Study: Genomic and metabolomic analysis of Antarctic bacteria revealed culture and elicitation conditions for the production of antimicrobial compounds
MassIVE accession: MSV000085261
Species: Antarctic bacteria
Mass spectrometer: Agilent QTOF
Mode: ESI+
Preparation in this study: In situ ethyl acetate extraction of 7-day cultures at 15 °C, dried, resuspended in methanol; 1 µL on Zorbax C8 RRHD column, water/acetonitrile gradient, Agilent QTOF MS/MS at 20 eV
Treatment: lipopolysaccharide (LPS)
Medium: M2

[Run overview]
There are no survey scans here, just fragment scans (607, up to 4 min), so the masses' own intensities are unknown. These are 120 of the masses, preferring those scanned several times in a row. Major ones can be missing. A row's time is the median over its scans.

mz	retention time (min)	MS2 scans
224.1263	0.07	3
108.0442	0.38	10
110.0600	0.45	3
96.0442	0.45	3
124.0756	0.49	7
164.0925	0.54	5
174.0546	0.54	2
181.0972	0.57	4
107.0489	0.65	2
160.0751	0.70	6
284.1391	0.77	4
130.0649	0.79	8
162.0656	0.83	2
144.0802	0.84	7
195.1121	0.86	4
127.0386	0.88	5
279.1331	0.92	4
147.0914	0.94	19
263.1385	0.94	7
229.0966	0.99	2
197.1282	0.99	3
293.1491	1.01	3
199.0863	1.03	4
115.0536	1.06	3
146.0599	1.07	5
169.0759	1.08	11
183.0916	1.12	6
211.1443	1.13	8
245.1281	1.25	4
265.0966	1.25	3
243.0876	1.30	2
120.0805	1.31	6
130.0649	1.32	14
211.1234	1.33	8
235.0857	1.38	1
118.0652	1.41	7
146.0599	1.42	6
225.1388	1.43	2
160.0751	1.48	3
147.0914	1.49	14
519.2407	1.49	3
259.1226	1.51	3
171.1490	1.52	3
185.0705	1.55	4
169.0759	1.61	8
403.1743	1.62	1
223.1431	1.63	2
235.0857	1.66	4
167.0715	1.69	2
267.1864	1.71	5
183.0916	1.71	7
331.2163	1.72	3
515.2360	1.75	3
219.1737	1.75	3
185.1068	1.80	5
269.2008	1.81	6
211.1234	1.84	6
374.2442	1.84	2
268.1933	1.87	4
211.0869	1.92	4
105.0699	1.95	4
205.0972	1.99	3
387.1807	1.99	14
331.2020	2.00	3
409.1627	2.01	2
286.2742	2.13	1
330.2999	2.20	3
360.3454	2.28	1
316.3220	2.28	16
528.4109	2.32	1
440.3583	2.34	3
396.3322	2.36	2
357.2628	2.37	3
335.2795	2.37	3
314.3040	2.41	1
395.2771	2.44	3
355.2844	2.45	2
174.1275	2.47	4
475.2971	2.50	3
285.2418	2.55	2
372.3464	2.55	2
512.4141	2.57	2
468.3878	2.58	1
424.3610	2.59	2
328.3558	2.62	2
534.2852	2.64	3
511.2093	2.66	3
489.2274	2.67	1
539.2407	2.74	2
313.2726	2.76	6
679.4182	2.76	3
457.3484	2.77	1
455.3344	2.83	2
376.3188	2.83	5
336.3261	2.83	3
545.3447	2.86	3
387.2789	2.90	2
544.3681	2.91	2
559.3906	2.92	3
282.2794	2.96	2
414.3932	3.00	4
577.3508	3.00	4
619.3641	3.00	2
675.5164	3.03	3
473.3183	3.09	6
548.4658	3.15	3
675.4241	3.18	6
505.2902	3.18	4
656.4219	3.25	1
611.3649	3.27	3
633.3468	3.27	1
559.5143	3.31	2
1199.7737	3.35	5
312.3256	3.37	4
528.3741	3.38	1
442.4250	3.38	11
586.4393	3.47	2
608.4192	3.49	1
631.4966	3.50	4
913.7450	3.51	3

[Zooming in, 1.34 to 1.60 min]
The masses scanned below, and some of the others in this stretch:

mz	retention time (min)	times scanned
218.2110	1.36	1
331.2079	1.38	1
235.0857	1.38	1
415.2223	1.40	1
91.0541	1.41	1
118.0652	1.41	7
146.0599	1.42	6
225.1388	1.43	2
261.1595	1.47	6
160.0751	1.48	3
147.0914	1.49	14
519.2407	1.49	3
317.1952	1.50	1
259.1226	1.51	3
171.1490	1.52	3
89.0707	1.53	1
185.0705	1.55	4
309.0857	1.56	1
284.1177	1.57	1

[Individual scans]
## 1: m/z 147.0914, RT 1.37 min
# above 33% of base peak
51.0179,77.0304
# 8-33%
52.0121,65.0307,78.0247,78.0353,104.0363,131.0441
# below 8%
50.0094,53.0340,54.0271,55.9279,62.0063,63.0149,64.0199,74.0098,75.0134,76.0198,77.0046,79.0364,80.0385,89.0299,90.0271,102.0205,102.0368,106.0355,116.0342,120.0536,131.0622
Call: Ion formula probably C9H11N2+. Much of the strong signal is not assigned to this ion.

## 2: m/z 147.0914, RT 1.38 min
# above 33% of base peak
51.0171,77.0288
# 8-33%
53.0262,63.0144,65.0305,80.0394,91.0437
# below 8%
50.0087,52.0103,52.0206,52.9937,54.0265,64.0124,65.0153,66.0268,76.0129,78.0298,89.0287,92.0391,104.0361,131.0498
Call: Ion formula probably C9H11N2+. Much of the strong signal is not assigned to this ion.

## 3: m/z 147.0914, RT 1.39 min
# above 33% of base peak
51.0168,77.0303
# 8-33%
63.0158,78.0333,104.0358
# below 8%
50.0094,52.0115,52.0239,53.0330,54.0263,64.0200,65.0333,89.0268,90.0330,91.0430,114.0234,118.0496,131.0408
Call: Ion formula probably C9H11N2+. Much of the strong signal is not assigned to this ion.

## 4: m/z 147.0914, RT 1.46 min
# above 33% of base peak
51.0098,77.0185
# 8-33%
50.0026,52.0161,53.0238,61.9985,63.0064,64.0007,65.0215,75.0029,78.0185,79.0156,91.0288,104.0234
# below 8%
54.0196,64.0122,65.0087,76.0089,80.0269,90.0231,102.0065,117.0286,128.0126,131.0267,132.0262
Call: The ion is C9H11N2+. Another ion of the same compound would help confirm this. Much of the strong signal is not assigned to this ion.

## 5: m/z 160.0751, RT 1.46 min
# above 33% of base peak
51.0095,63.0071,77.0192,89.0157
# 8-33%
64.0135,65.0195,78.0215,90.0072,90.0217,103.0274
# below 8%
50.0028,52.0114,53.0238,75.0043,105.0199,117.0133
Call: The ion is C10H10NO+. A better scan would help confirm this. Much of the strong signal is not assigned to this ion.

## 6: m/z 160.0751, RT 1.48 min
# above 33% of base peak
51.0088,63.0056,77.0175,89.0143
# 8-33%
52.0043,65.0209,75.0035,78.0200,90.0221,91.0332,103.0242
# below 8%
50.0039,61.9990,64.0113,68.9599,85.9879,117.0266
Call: The ion is C10H10NO+. A better scan would help confirm this. Much of the strong signal is not assigned to this ion.

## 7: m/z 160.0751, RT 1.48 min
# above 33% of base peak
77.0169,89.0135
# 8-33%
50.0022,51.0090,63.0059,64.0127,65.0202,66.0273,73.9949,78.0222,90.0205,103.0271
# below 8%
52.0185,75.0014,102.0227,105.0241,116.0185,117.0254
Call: The ion is C10H10NO+. A better scan would help confirm this. Much of the strong signal is not assigned to this ion.

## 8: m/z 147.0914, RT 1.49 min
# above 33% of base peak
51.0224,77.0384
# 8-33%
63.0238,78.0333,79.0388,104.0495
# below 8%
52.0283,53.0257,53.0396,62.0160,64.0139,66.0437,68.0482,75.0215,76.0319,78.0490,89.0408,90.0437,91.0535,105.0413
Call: [M+H]+ of C9H10N2; best candidate, uncertain: Dimethylbenzimidazole, Cc1cc2nc[nH]c2cc1C.
Annotated peaks:
104.0495: C7H6N+ (C2H5N lost)
78.0333: C5H4N+ (C4H7N lost)
77.0384: C6H5+ (C3H6N2 lost)
63.0238: C5H3+ (C4H8N2 lost)
53.0396: C4H5+ (C5H6N2 lost)
51.0224: C4H3+ (C5H8N2 lost)
Ranked candidates for C9H10N2 [M+H]+:
Dimethylbenzimidazole, Cc1cc2nc[nH]c2cc1C (50%)
1,3-Dimethylpyrrolo[1,2-a]pyrazine, Cc1cn2cccc2c(C)n1 (6%)
3,4-Dimethylpyrrolo[1,2-a]pyrazine, Cc1ncc2cccn2c1C (5%)
other (39%)

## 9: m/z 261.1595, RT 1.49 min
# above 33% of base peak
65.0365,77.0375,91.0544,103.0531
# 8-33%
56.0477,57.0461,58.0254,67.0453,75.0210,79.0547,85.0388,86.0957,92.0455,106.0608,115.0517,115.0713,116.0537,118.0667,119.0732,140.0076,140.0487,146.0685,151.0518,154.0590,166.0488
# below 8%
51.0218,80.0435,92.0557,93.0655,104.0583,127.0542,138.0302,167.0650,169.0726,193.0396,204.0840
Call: Ion C15H21N2O2+, likely [M+H]+ of C15H20N2O2; structure open. A better scan would help confirm this.
Annotated peaks:
140.0487: C10H6N+
127.0542: C10H7+
103.0531: C8H7+
93.0655: C2H9N2O2+
91.0544: C7H7+
86.0957: C5H12N+
85.0388: C3H5N2O+
79.0547: C6H7+
77.0375: C6H5+
57.0461: C2H5N2+
56.0477: C3H6N+
51.0218: C4H3+

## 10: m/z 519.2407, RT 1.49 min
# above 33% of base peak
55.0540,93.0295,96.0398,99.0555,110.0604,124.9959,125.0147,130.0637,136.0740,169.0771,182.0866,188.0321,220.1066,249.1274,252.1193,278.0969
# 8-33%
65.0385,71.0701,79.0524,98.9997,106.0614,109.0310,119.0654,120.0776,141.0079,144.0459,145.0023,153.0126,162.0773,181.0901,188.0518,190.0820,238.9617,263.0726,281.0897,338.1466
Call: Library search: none. Formula: undetermined. Small ions: 99.0555 C4H7N2O+, 65.0385 C5H5+, 55.0540 C4H7+.

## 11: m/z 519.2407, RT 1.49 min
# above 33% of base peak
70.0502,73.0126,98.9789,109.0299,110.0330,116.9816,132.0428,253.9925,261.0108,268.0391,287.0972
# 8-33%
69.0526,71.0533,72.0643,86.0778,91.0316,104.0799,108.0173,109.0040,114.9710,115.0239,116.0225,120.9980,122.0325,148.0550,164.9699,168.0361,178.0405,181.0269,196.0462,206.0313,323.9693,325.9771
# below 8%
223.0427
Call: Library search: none. Formula: undetermined. Small ions: 110.0330 C4H4N3O+, 108.0173 C4H2N3O+, 104.0799 C3H10N3O+.

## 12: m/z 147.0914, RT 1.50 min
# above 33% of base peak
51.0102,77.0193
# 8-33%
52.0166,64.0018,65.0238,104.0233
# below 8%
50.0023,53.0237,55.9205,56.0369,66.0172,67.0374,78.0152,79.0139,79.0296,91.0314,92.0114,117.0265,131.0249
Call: The ion is C9H11N2+. Another ion of the same compound would help confirm this. Much of the strong signal is not assigned to this ion.

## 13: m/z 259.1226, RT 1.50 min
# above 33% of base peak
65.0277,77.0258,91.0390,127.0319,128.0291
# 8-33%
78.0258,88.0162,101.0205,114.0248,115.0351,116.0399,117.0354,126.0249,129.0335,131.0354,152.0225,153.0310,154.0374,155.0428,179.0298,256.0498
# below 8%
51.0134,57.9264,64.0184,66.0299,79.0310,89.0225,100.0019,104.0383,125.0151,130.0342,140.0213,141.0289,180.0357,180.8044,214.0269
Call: The ion is C18H15N2+. A better scan would help confirm this. Much of the strong signal is not assigned to this ion.

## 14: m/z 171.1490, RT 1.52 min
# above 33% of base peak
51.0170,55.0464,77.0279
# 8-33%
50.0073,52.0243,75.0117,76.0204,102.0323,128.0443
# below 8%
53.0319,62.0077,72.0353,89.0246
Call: Ion formula probably C9H19N2O+. A better scan would help confirm this. Much of the strong signal is not assigned to this ion.

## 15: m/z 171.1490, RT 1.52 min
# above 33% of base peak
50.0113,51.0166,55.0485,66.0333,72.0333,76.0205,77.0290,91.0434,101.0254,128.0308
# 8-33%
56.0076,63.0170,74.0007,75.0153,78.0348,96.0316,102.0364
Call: The ion is C9H19N2O+. A better scan would help confirm this. Much of the strong signal is not assigned to this ion.

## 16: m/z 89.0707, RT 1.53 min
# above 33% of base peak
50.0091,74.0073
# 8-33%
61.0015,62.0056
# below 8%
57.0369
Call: Ion formula probably C3H9N2O+. Much of the strong signal is not assigned to this ion.

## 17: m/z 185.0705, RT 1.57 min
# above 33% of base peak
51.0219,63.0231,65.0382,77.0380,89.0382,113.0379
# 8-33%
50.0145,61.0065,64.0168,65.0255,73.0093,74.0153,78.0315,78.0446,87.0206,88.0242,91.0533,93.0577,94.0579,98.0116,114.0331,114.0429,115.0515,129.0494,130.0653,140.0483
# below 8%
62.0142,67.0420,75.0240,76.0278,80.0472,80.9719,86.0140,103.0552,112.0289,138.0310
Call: Ion C11H9N2O+, likely [M+H]+ of C11H8N2O; structure open.
Annotated peaks:
140.0483: C10H6N+ (CH3NO lost)
130.0653: C9H8N+ (C2HNO lost)
113.0379: C9H5+ (C2H4N2O lost)
103.0552: C8H7+ (C3H2N2O lost)
91.0533: C7H7+ (C4H2N2O lost)
89.0382: C7H5+ (C4H4N2O lost)
77.0380: C6H5+
65.0382: C5H5+
64.0168: C4H2N+
63.0231: C5H3+
51.0219: C4H3+

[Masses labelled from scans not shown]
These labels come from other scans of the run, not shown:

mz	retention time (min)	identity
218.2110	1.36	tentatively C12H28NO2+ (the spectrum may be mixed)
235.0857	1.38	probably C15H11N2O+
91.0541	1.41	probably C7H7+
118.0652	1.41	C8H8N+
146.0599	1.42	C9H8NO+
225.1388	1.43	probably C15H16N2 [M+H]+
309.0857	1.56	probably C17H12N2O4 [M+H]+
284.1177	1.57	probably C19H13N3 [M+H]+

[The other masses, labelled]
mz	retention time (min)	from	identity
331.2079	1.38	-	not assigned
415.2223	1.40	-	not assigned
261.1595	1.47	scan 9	probably C15H20N2O2 [M+H]+
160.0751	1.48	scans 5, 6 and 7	probably C10H10NO+ (the spectrum may be mixed)
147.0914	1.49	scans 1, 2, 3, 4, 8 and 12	tentatively Dimethylbenzimidazole, C9H10N2 [M+H]+
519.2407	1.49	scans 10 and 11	not assigned
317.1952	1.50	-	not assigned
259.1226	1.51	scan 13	probably C18H15N2+ (the spectrum may be mixed)
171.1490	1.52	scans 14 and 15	tentatively C9H19N2O+ (the spectrum may be mixed)
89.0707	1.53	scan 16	tentatively C3H9N2O+ (the spectrum may be mixed)
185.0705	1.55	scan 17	probably C11H8N2O [M+H]+